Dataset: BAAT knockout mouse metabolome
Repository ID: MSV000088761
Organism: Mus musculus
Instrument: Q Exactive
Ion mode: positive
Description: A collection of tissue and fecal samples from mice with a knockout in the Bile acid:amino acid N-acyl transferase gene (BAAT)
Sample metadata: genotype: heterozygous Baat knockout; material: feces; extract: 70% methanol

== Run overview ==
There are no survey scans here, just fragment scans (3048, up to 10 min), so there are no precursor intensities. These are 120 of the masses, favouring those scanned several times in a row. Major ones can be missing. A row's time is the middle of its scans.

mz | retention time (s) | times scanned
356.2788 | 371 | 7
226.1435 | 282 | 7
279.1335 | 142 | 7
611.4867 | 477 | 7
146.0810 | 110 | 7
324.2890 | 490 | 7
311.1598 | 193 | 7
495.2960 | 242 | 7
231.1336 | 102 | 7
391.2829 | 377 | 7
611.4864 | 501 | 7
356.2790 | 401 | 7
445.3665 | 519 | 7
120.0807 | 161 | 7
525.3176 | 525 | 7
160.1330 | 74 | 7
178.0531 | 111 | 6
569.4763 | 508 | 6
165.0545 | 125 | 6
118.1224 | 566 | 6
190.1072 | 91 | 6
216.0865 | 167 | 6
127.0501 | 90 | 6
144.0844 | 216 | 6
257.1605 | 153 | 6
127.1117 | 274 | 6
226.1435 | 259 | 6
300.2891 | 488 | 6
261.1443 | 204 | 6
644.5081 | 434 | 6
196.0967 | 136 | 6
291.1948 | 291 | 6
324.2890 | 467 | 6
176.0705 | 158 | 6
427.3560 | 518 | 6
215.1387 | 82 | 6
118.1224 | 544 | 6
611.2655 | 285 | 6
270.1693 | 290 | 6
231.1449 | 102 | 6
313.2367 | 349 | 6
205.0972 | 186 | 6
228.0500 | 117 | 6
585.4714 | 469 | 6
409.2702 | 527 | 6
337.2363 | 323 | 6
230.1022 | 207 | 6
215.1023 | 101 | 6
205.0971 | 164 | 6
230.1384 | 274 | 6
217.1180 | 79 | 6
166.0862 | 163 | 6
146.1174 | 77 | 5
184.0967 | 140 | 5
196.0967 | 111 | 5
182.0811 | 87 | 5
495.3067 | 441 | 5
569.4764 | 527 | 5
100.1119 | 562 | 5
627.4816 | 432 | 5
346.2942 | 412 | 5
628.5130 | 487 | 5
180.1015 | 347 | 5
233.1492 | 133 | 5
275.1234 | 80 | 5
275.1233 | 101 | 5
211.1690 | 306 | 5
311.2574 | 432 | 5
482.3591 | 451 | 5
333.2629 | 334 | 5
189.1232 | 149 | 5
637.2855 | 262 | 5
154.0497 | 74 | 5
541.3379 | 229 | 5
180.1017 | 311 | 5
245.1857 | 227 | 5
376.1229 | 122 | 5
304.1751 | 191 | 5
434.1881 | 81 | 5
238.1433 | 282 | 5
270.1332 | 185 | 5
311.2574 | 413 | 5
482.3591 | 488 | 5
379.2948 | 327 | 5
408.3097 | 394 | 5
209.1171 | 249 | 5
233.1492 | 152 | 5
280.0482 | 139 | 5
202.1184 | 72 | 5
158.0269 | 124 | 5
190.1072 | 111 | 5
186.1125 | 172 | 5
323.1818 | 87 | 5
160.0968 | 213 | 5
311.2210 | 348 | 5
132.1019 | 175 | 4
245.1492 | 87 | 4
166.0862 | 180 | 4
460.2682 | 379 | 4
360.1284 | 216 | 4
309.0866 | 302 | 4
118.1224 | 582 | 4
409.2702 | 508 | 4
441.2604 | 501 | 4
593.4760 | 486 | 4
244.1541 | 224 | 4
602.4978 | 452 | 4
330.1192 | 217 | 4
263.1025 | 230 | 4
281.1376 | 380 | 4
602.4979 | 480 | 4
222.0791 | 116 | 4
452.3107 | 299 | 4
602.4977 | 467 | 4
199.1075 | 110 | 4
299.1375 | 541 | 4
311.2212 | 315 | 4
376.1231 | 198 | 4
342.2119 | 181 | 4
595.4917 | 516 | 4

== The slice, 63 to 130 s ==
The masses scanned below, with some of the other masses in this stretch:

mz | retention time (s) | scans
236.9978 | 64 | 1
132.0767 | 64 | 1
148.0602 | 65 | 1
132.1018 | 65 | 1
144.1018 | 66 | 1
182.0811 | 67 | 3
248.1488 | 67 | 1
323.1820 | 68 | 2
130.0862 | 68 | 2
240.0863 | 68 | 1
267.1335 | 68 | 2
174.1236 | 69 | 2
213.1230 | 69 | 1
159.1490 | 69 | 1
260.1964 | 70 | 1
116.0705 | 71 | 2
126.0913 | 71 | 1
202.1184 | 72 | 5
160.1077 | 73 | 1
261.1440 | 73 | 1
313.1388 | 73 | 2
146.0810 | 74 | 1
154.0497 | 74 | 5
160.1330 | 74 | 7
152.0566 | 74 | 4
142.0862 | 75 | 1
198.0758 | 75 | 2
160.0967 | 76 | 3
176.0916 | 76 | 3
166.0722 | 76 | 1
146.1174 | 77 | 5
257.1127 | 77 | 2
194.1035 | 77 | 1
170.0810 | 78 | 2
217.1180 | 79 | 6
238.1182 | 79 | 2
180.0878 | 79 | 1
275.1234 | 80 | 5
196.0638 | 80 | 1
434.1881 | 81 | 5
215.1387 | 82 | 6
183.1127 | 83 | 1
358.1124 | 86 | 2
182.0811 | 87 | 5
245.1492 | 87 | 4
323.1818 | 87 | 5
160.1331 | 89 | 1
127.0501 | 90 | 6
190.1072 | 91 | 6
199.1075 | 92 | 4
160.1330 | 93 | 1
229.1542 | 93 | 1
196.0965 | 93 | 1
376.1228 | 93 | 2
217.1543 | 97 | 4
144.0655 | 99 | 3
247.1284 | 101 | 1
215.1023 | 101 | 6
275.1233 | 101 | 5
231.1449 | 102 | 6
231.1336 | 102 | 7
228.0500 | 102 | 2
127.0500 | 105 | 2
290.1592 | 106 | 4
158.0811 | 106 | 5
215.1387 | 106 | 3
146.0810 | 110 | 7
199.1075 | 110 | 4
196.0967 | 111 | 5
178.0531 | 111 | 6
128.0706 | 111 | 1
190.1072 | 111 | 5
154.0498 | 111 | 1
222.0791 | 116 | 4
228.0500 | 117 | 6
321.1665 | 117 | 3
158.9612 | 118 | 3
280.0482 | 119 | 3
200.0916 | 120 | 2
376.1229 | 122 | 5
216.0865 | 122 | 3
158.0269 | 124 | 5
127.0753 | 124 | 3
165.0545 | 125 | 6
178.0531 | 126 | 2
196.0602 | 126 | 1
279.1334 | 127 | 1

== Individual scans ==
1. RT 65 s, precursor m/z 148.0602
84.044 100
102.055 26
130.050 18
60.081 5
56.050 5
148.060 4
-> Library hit: glutamic acid; C5H9NO4; [M+H]+; NC(CCC(=O)O)C(=O)O. Regioisomers cannot be ruled out by MS2. Class: Organic acids and derivatives > Carboxylic acids and derivatives.
Peaks:
56.050: C3H6N+ loss of C2H4O4
84.044: C4H6NO+ loss of CH2O2 + H2O
102.055: C4H8NO2+ loss of CH2O2
130.050: C5H8NO3+ loss of H2O
148.060: precursor

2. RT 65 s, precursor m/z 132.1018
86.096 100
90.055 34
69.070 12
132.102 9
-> Likely formula C6H13NO2 ([M+H]+, ion C6H14NO2+). Class: Carboxylic acids and derivatives.
Ranked candidates for C6H13NO2 [M+H]+:
Leucine, CC(C)CC(N)C(=O)O, p=0.42
Isoleucine, CCC(C)C(N)C(=O)O, p=0.06
not listed, p=0.52
Peaks:
69.070: C5H9+ loss of CH5NO2
86.096: C5H12N+ loss of CH2O2
90.055: C3H8NO2+ loss of C3H6
132.102: precursor

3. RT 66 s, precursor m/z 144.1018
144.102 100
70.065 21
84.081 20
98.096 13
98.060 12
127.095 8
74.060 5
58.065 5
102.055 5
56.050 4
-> Ion formula C7H14NO2+; adduct and structure open.
Peaks:
56.050: C3H6N+ loss of C4H8O2
58.065: C3H8N+ loss of C4H6O2
70.065: C4H8N+ loss of C3H6O2
74.060: C3H8NO+ loss of C4H6O
84.081: C5H10N+ loss of C2H4O2
98.060: C5H8NO+ loss of C2H6O
98.096: C6H12N+ loss of CH2O2
102.055: C4H8NO2+ loss of C3H6
144.102: precursor

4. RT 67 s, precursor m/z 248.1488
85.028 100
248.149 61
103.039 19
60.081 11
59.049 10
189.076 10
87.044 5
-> C11H21NO5, seen as [M+H]+: CAR 4:0;O. Belongs to acylcarnitine.
Peaks:
60.081: C3H10N+
85.028: C4H5O2+
103.039: C4H7O3+
189.076: C8H13O5+ loss of C3H9N
248.149: precursor

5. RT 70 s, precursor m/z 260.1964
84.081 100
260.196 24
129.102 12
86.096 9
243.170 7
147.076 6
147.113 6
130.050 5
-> [M+H]+ of C12H25N3O3; a weak lead is H-Lys-Leu-OH, CC(C)CC(NC(=O)C(N)CCCCN)C(=O)O or something close to it. Class: Carboxylic acids and derivatives.
Peaks:
84.081: C5H10N+
86.096: C5H12N+
129.102: C6H13N2O+
130.050: C5H8NO3+
147.076: C5H11N2O3+
147.113: C6H15N2O2+
243.170: C12H23N2O3+ loss of NH3
260.196: precursor

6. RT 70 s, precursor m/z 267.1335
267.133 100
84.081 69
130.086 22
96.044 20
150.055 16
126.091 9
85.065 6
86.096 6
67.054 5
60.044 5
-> Likely formula C13H18N2O4 ([M+H]+, ion C13H19N2O4+). Class: Carboxylic acids and derivatives.
Ranked candidates for C13H18N2O4 [M+H]+:
CC(=O)NC(CCCCn1ccc(=O)cc1)C(=O)O (in silico), p=0.12
CC(=O)NC(CCCC[n+]1cccc(O)c1)C(=O)[O-] (in silico), p=0.03
not listed, p=0.85
Peaks:
60.044: C2H6NO+
67.054: C5H7+
84.081: C5H10N+
85.065: C5H9O+
86.096: C5H12N+
96.044: C5H6NO+
126.091: C7H12NO+
130.086: C6H12NO2+
150.055: C8H8NO2+
267.133: precursor

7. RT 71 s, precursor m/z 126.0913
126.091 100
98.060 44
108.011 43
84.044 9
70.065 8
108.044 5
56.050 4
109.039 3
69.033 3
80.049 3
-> Best ion formula, uncertain: C7H12NO+.
Peaks:
56.050: C3H6N+ loss of C4H6O
69.033: C4H5O+ loss of C3H7N
70.065: C4H8N+ loss of C3H4O
80.049: C5H6N+ loss of C2H6O
84.044: C4H6NO+ loss of C3H6
98.060: C5H8NO+ loss of C2H4
126.091: precursor

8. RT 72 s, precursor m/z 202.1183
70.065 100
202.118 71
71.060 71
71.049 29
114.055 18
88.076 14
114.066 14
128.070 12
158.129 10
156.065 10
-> Likely formula C8H15N3O3 ([M+H]+, ion C8H16N3O3+). Class: Carboxylic acids and derivatives.
Ranked candidates for C8H15N3O3 [M+H]+:
2-Oxo-5-(3,3-dimethylguanidine-1-yl)pentanoic acid, CN(C)C(N)=NCCCC(=O)C(=O)O, p=0.44
5-(3,3'-dimethylguanidino)-2-oxopentanoate, CN=C(NC)NCCCC(=O)C(=O)O, p=0.18
not listed, p=0.38
Peaks:
70.065: C4H8N+
71.049: C4H7O+
71.060: C3H7N2+
88.076: C4H10NO+
114.055: C5H8NO2+ loss of C3H8N2O
114.066: C4H8N3O+ loss of C4H8O2
128.070: C6H10NO2+ loss of C2H6N2O
156.065: C7H10NO3+ loss of CH6N2
158.129: C7H16N3O+ loss of CO2
202.118: precursor

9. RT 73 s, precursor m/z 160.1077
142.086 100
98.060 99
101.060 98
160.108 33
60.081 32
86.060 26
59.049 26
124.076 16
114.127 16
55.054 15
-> Likely formula C6H13N3O2 ([M+H]+, ion C6H14N3O2+).
Ranked candidates for C6H13N3O2 [M+H]+:
delta-guanidinovaleric acid, N=C(N)NCCCCC(=O)O, p=0.14
not listed, p=0.86
Peaks:
55.054: C4H7+
59.049: C3H7O+
60.081: C3H10N+
86.060: C4H8NO+ loss of C2H6N2O
98.060: C5H8NO+ loss of CH6N2O
101.060: C5H9O2+ loss of CH5N3
160.108: precursor

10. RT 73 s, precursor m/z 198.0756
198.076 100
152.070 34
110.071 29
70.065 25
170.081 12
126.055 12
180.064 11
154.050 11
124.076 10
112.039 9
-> [M+H-H2O]+ of C9H13NO5; a weak lead is Succinyl-L-proline, O=C(O)CCC(=O)N1CCCC1C(=O)O or something close to it.
Ranked candidates for C9H13NO5 [M+H-H2O]+:
Succinyl-L-proline, O=C(O)CCC(=O)N1CCCC1C(=O)O, p=0.49
not listed, p=0.51
Peaks:
70.065: C4H8N+
112.039: C5H6NO2+ loss of C4H6O2
124.076: C7H10NO+ loss of C2H2O3
126.055: C6H8NO2+ loss of C3H4O2
152.070: C8H10NO2+ loss of CH2O2
154.050: C7H8NO3+ loss of C2H4O
170.081: C8H12NO3+ loss of CO
180.064: C9H10NO3+ loss of H2O
198.076: precursor

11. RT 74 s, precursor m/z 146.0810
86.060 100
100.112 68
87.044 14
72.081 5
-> Tentatively 4-acetamidobutanoate, CC(=O)NCCCC(=O)O (C6H11NO3, [M+H]+). Class: Carboxylic acids and derivatives.
Ranked candidates for C6H11NO3 [M+H]+:
4-acetamidobutanoate, CC(=O)NCCCC(=O)O, p=0.65
not listed, p=0.35
Peaks:
72.081: C4H10N+ loss of C2H2O3
86.060: C4H8NO+ loss of C2H4O2
87.044: C4H7O2+ loss of C2H5NO

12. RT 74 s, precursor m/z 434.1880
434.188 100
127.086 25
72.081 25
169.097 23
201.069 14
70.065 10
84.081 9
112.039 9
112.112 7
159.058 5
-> Likely formula C17H31N5O4S2 ([M+H]+, ion C17H32N5O4S2+). Class: Carboxylic acids and derivatives.
Peaks:
70.065: C4H8N+
72.081: C4H10N+
84.081: C5H10N+
112.039: C5H6NO2+
112.112: C7H14N+
127.086: C6H11N2O+
159.058: C6H11N2OS+
169.097: C8H13N2O2+
434.188: precursor

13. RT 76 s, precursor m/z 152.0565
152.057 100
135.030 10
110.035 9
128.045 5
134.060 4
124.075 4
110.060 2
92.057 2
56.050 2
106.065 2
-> Ion formula C5H6N5O+; adduct and structure open.

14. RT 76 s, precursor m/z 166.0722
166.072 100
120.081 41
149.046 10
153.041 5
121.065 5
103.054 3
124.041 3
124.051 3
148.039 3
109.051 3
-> Ion formula C6H8N5O+; adduct and structure open.

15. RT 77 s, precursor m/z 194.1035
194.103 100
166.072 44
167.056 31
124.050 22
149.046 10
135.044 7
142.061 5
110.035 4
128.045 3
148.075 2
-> Best ion formula, uncertain: C8H12N5O+. This spectrum alone may not be enough to confirm it.
Ranked candidates for C8H11N5O [M+H]+:
2-(dimethylamino)-3-methyl-7H-purin-6-one, CN(C)c1nc(=O)c2[nH]cnc2n1C, p=0.17
CN(C)c1nc(O)c2c(ncn2C)n1, p=0.10
2-(dimethylamino)-9-methyl-1H-purin-6-one, CN(C)c1nc2c(ncn2C)c(=O)[nH]1, p=0.07
not listed, p=0.66
Peaks:
110.035: C4H4N3O+ loss of C4H8N2
124.050: C5H6N3O+ loss of C3H6N2
149.046: C6H5N4O+ loss of C2H7N
166.072: C6H8N5O+ loss of C2H4
194.103: precursor

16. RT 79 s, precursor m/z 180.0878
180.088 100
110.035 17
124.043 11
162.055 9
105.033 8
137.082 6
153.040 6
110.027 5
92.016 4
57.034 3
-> Tentatively CN(C)c1nc2nc[nH]c2c(=O)[nH]1 (C7H9N5O, [M+H]+).

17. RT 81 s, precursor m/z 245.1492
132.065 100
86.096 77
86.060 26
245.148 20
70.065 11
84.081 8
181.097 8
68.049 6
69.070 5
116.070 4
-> [M+H]+ of C11H20N2O4; a weak lead is CC(C)CC(N)C(=O)N1CC(O)CC1C(=O)O or something close to it. Class: Carboxylic acids and derivatives.
Peaks:
68.049: C4H6N+
69.070: C5H9+
70.065: C4H8N+
84.081: C5H10N+
86.060: C4H8NO+
86.096: C5H12N+
116.070: C5H10NO2+
132.065: C5H10NO3+
181.097: C9H13N2O2+
245.148: precursor

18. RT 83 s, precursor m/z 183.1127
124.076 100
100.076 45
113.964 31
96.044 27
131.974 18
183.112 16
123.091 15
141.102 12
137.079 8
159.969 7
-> Ion formula C9H15N2O2+; adduct and structure open.
Ranked candidates for C9H14N2O2 [M+H]+:
CC(=O)NCCCN1CC=CC1=O (in silico), p=0.09
CC#CC(=O)NCCCNC(C)=O (in silico), p=0.04
not listed, p=0.87
Peaks:
96.044: C5H6NO+ loss of C4H9NO
100.076: C5H10NO+ loss of C4H5NO
123.091: C7H11N2+ loss of C2H4O2
124.076: C7H10NO+ loss of C2H5NO
141.102: C7H13N2O+ loss of C2H2O
183.112: precursor

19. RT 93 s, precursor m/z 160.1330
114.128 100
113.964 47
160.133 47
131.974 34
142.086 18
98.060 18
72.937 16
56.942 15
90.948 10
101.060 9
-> Ion formula C8H18NO2+; adduct and structure open.

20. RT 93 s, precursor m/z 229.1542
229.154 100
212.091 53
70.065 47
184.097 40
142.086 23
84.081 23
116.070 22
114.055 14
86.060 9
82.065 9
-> Likely formula C11H20N2O3 ([M+H]+, ion C11H21N2O3+). Class: Carboxylic acids and derivatives.
Ranked candidates for C11H20N2O3 [M+H]+:
1-(6-aminohexanoyl)pyrrolidine-2-carboxylic acid, NCCCCCC(=O)N1CCCC1C(=O)O (in silico), p=0.10
not listed, p=0.90
Peaks:
70.065: C4H8N+
82.065: C5H8N+
84.081: C5H10N+
86.060: C4H8NO+
114.055: C5H8NO2+
116.070: C5H10NO2+
142.086: C7H12NO2+ loss of C4H9NO
184.097: C9H14NO3+ loss of C2H7N
229.154: precursor

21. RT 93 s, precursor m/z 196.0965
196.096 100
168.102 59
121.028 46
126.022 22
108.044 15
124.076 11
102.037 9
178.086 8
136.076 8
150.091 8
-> Likely formula C10H13NO3 ([M+H]+, ion C10H14NO3+).
Ranked candidates for C10H13NO3 [M+H]+:
N-Acetyldopamine, CC(=O)NCCc1ccc(O)c(O)c1, p=0.15
not listed, p=0.85
Peaks:
108.044: C6H6NO+ loss of C4H8O2
121.028: C7H5O2+ loss of C3H9NO
124.076: C7H10NO+ loss of C3H4O2
136.076: C8H10NO+ loss of C2H4O2
150.091: C9H12NO+ loss of CH2O2
168.102: C9H14NO2+ loss of CO
178.086: C10H12NO2+ loss of H2O
196.096: precursor

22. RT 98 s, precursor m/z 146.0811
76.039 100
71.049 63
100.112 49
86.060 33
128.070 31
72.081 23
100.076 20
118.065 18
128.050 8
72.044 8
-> Tentatively N-Isobutyrylglycine, CC(C)C(=O)NCC(=O)O (C6H11NO3, [M+H]+). Class: Carboxylic acids and derivatives.
Ranked candidates for C6H11NO3 [M+H]+:
N-Isobutyrylglycine, CC(C)C(=O)NCC(=O)O, p=0.65
N-butyrylglycine, CCCC(=O)NCC(=O)O, p=0.11
not listed, p=0.24
Peaks:
71.049: C4H7O+ loss of C2H5NO2
72.044: C3H6NO+ loss of C3H6O2
72.081: C4H10N+ loss of C2H2O3
76.039: C2H6NO2+ loss of C4H6O
86.060: C4H8NO+ loss of C2H4O2
100.076: C5H10NO+ loss of CH2O2
128.070: C6H10NO2+ loss of H2O

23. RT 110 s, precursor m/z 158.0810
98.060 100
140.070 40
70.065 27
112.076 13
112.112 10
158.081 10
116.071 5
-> Level 3: related to the [M+H-2H2O]+ ion of pantothenic acid, CC(C)(CO)C(O)C(=O)NCCC(=O)O, with -C2H2 (-26.0157 Da). Ion formula C7H12NO3+. The scaffold is a hypothesis.
Peaks:
70.065: C4H8N+ loss of C3H4O3
98.060: C5H8NO+ loss of C2H4O2
112.076: C6H10NO+ loss of CH2O2
116.071: C5H10NO2+ loss of C2H2O
140.070: C7H10NO2+ loss of H2O
158.081: precursor

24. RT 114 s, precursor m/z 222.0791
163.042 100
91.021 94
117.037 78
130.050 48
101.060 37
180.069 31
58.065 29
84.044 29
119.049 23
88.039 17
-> Likely N-Acetyl-S- (3-hydroxypropyl)-cysteine, CC(=O)NC(CSCCCO)C(=O)O (C8H15NO4S, [M+H]+). Class: Carboxylic acids and derivatives.
Ranked candidates for C8H15NO4S [M+H]+:
N-Acetyl-S- (3-hydroxypropyl)-cysteine, CC(=O)NC(CSCCCO)C(=O)O, p=0.75
N-Acetyl-S-(2-hydroxypropyl)-cysteine, CC(=O)NC(CSCC(C)O)C(=O)O, p=0.04
not listed, p=0.21
Peaks:
58.065: C3H8N+
84.044: C4H6NO+
88.039: C3H6NO2+
91.021: C3H7OS+
101.060: C5H9O2+
117.037: C5H9OS+
119.049: C8H7O+
130.050: C5H8NO3+ from *CC(NC(C)=O)C(=O)O
163.042: C6H11O3S+ from *C(CSCCCO)C(=O)O
180.069: C6H14NO3S+ loss of C2H2O

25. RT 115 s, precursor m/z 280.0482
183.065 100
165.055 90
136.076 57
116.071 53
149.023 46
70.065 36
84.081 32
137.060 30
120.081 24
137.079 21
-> Fragments with one fitting formula: 137.060 C8H9O2+, 136.076 C8H10NO+, 120.081 C8H10N+, 116.071 C5H10NO2+, 84.081 C5H10N+, 70.065 C4H8N+. Often a marker: 136.076 (tyrosine immonium), 120.081 (phenylalanine immonium), 84.081 (lysine or pipecolate immonium); isomers are possible. Tentative formulas, best first: C9H14NO7S+ 0.40. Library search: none.

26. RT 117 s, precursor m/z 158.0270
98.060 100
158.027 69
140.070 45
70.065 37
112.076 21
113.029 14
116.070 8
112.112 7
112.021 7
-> Best ion formula, uncertain: C6H8NO2S+.
Ranked candidates for C6H7NO2S [M+H]+:
Cc1ncsc1CC(=O)O, p=0.21
not listed, p=0.79
Peaks:
70.065: C4H8N+ loss of C2O2S
98.060: C5H8NO+ loss of COS
112.021: C5H6NS+ loss of CH2O2
158.027: precursor

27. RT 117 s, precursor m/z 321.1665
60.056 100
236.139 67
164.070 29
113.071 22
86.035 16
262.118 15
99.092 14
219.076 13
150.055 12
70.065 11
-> Tentative formulas, best first: C14H21N6O3+ 0.52. Top candidate: [M+H]+ of C14H20N6O3. Assuming C14H21N6O3+: fragment formulas: 262.118 C13H16N3O3+, 236.139 C12H18N3O2+, 219.076 C11H11N2O3+, 164.070 C9H10NO2+, 150.055 C8H8NO2+, 113.071 C5H9N2O+, 99.092 C5H11N2+, 70.065 C4H8N+. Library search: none.

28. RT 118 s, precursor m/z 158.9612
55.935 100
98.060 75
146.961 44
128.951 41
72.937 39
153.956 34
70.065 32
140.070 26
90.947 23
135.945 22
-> Reads as iron adduct ion (FeC3H5NO3+).

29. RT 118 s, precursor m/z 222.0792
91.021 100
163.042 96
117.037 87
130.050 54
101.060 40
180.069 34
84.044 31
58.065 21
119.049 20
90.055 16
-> Likely N-Acetyl-S- (3-hydroxypropyl)-cysteine, CC(=O)NC(CSCCCO)C(=O)O (C8H15NO4S, [M+H]+). Class: Carboxylic acids and derivatives.
Ranked candidates for C8H15NO4S [M+H]+:
N-Acetyl-S- (3-hydroxypropyl)-cysteine, CC(=O)NC(CSCCCO)C(=O)O, p=0.75
N-Acetyl-S-(2-hydroxypropyl)-cysteine, CC(=O)NC(CSCC(C)O)C(=O)O, p=0.04
not listed, p=0.21
Peaks:
58.065: C3H8N+
84.044: C4H6NO+
90.055: C3H8NO2+
91.021: C3H7OS+
101.060: C5H9O2+
117.037: C5H9OS+
119.049: C8H7O+
130.050: C5H8NO3+ from *CC(NC(C)=O)C(=O)O
163.042: C6H11O3S+ from *C(CSCCCO)C(=O)O
180.069: C6H14NO3S+ loss of C2H2O

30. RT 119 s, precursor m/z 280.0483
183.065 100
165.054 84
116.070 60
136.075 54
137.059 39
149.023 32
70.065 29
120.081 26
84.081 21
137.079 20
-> Fragments with one fitting formula: 136.075 C8H10NO+, 120.081 C8H10N+, 116.070 C5H10NO2+, 84.081 C5H10N+, 70.065 C4H8N+. Often a marker: 136.075 (tyrosine immonium), 120.081 (phenylalanine immonium), 84.081 (lysine or pipecolate immonium); isomers are possible. Tentative formulas, best first: C9H14NO7S+ 0.21. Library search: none.

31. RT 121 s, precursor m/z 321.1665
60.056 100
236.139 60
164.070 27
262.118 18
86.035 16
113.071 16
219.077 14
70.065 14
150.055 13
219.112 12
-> Tentative formulas, best first: C14H21N6O3+ 0.51. Top candidate: [M+H]+ of C14H20N6O3. Assuming C14H21N6O3+: assigned ions: 262.118 C13H16N3O3+, 236.139 C12H18N3O2+, 219.112 C12H15N2O2+, 219.077 C11H11N2O3+, 164.070 C9H10NO2+, 150.055 C8H8NO2+, 113.071 C5H9N2O+, 70.065 C4H8N+. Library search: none.

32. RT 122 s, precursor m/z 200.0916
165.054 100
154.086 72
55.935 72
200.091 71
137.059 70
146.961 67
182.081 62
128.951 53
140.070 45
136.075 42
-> Best ion formula, uncertain: C9H14NO4+.
Peaks:
136.075: C8H10NO+ loss of CH2O2 + H2O
137.059: C8H9O2+ loss of CH5NO2
140.070: C7H10NO2+ loss of C2H4O2
154.086: C8H12NO2+ loss of CH2O2
165.054: C9H9O3+ loss of H2O + NH3
182.081: C9H12NO3+ loss of H2O
200.091: precursor

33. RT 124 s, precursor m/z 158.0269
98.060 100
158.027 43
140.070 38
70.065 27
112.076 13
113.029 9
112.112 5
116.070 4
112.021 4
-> Best ion formula, uncertain: C6H8NO2S+.
Ranked candidates for C6H7NO2S [M+H]+:
Cc1ncsc1CC(=O)O, p=0.21
not listed, p=0.79
Peaks:
70.065: C4H8N+ loss of C2O2S
98.060: C5H8NO+ loss of COS
112.021: C5H6NS+ loss of CH2O2
158.027: precursor

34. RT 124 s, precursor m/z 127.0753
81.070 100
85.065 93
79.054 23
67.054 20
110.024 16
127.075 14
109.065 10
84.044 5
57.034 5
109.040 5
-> Ion formula C7H11O2+; adduct and structure open.
Peaks:
57.034: C3H5O+ loss of C4H6O
67.054: C5H7+ loss of C2H4O2
79.054: C6H7+ loss of CH4O2
81.070: C6H9+ loss of CH2O2
85.065: C5H9O+ loss of C2H2O
109.065: C7H9O+ loss of H2O
127.075: precursor

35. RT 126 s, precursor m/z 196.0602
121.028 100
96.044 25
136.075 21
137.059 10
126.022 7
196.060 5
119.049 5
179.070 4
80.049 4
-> Likely formula C9H9NO4 ([M+H]+, ion C9H10NO4+).
Peaks:
80.049: C5H6N+
96.044: C5H6NO+
119.049: C8H7O+ loss of CH3NO3
121.028: C7H5O2+ loss of C2H5NO2
137.059: C8H9O2+ loss of CHNO2
196.060: precursor

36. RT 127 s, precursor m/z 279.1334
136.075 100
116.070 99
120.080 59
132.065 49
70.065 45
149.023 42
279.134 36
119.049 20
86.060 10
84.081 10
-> [M+H]+ of C14H18N2O4; probably tyrosyl-proline, NC(Cc1ccc(O)cc1)C(=O)N1CCCC1C(=O)O or a near isomer. Class: Carboxylic acids and derivatives.
Ranked candidates for C14H18N2O4 [M+H]+:
tyrosyl-proline, NC(Cc1ccc(O)cc1)C(=O)N1CCCC1C(=O)O, p=0.32
NC(Cc1ccccc1)C(=O)N1CC(O)CC1C(=O)O, p=0.12
not listed, p=0.56
Peaks:
70.065: C4H8N+
84.081: C5H10N+
86.060: C4H8NO+
116.070: C5H10NO2+
119.049: C8H7O+
120.080: C8H10N+
132.065: C5H10NO3+
136.075: C8H10NO+
149.023: C8H5O3+
279.134: precursor

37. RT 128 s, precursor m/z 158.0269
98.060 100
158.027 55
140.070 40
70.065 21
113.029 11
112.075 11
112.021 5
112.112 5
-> Best ion formula, uncertain: C6H8NO2S+.
Ranked candidates for C6H7NO2S [M+H]+:
Cc1ncsc1CC(=O)O, p=0.21
not listed, p=0.79
Peaks:
70.065: C4H8N+ loss of C2O2S
98.060: C5H8NO+ loss of COS
112.021: C5H6NS+ loss of CH2O2
158.027: precursor

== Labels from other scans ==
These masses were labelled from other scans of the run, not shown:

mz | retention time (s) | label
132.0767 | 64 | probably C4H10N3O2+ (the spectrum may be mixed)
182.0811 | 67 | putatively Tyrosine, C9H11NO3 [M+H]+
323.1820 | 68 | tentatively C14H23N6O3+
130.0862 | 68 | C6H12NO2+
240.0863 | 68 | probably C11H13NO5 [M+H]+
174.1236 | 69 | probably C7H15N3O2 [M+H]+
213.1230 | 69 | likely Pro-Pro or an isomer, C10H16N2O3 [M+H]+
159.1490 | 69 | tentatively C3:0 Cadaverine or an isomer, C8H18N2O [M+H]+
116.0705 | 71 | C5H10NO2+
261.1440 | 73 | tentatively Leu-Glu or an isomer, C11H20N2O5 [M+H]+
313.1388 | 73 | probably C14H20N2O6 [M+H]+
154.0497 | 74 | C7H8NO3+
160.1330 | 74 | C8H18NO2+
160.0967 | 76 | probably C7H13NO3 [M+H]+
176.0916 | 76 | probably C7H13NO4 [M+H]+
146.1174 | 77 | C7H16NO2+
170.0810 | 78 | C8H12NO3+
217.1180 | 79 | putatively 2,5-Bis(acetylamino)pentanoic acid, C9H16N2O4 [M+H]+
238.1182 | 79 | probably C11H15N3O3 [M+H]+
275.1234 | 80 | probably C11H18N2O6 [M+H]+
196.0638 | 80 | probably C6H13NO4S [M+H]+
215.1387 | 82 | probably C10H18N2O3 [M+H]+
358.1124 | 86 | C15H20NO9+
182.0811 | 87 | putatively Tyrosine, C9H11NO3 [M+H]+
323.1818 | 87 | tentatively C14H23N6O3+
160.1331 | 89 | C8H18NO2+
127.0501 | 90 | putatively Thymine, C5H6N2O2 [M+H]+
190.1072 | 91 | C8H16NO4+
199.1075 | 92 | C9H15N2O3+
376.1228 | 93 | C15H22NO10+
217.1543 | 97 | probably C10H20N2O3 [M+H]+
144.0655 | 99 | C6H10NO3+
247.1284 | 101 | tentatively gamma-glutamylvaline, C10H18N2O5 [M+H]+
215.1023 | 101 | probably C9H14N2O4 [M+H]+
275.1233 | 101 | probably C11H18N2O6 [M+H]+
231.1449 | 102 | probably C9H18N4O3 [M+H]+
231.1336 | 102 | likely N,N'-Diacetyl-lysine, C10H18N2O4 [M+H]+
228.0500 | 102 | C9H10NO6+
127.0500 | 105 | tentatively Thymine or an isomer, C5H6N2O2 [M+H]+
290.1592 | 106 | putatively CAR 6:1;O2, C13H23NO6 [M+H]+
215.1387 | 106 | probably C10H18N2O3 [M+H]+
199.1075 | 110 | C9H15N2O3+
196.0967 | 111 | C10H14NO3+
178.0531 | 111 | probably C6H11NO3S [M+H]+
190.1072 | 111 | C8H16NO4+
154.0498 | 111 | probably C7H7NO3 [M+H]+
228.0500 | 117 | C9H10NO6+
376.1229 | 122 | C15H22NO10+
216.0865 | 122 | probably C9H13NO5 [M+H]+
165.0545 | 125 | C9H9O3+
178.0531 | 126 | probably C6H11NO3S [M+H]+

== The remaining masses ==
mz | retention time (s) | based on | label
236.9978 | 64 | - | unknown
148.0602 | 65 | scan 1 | putatively glutamic acid, C5H9NO4 [M+H]+
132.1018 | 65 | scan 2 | probably C6H13NO2 [M+H]+
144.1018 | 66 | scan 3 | C7H14NO2+
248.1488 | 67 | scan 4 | putatively CAR 4:0;O, C11H21NO5 [M+H]+
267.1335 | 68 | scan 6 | probably C13H18N2O4 [M+H]+
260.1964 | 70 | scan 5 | tentatively H-Lys-Leu-OH or an isomer, C12H25N3O3 [M+H]+
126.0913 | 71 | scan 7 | tentatively C7H12NO+
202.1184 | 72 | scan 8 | probably C8H15N3O3 [M+H]+
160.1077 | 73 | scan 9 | probably C6H13N3O2 [M+H]+
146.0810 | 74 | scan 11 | tentatively 4-acetamidobutanoate, C6H11NO3 [M+H]+
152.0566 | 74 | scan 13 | probably C5H6N5O+
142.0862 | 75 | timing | probably [M+H-H2O]+ of the molecule that gives 160.0967 (C7H13NO3)
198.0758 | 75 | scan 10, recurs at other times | tentatively Succinyl-L-proline or an isomer, C9H13NO5 [M+H-H2O]+ (perhaps background, or a peak's tail)
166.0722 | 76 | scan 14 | probably C6H8N5O+
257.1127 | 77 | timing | probably [M+H-H2O]+ of the molecule that gives 275.1234 (C11H18N2O6)
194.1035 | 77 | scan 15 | tentatively C8H12N5O+
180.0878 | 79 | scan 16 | tentatively CN(C)c1nc2nc[nH]c2c(=O)[nH]1, C7H9N5O [M+H]+
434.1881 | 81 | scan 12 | probably C17H31N5O4S2 [M+H]+
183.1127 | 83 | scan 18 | C9H15N2O2+
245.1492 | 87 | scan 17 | tentatively CC(C)CC(N)C(=O)N1CC(O)CC1C(=O)O or an isomer, C11H20N2O4 [M+H]+
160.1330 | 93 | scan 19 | probably C8H18NO2+
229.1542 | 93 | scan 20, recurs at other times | probably C11H20N2O3 [M+H]+ (perhaps background, or a peak's tail)
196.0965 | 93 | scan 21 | probably C10H13NO3 [M+H]+
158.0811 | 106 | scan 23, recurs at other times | C7H12NO3+ (perhaps background, or a peak's tail)
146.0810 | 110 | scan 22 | tentatively N-Isobutyrylglycine, C6H11NO3 [M+H]+
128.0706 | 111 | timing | probably [M+H-H2O]+ of the molecule that gives 146.0810 (tentatively N-Isobutyrylglycine)
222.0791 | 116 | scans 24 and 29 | likely N-Acetyl-S- (3-hydroxypropyl)-cysteine, C8H15NO4S [M+H]+
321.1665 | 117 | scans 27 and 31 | unknown
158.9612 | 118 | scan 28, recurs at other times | probably an iron adduct ion (perhaps background, or a peak's tail)
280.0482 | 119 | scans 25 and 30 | unknown
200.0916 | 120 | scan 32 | tentatively C9H14NO4+
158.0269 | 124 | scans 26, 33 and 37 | tentatively C6H8NO2S+
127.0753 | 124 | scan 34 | C7H11O2+
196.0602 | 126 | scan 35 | probably C9H9NO4 [M+H]+
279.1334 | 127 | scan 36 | likely tyrosyl-proline or an isomer, C14H18N2O4 [M+H]+

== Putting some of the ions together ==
- At 76 s, 2 masses probably come from one molecule, C7H13NO3: 160.0967 [M+H]+ and 142.0862 [M+H-H2O]+.
- At 80 s, 2 masses probably come from one molecule, C11H18N2O6: 275.1234 [M+H]+ and 257.1127 [M+H-H2O]+.
- At 110 s, 2 masses probably come from one molecule, tentatively N-Isobutyrylglycine (C6H11NO3): 146.0810 [M+H]+ and 128.0706 [M+H-H2O]+.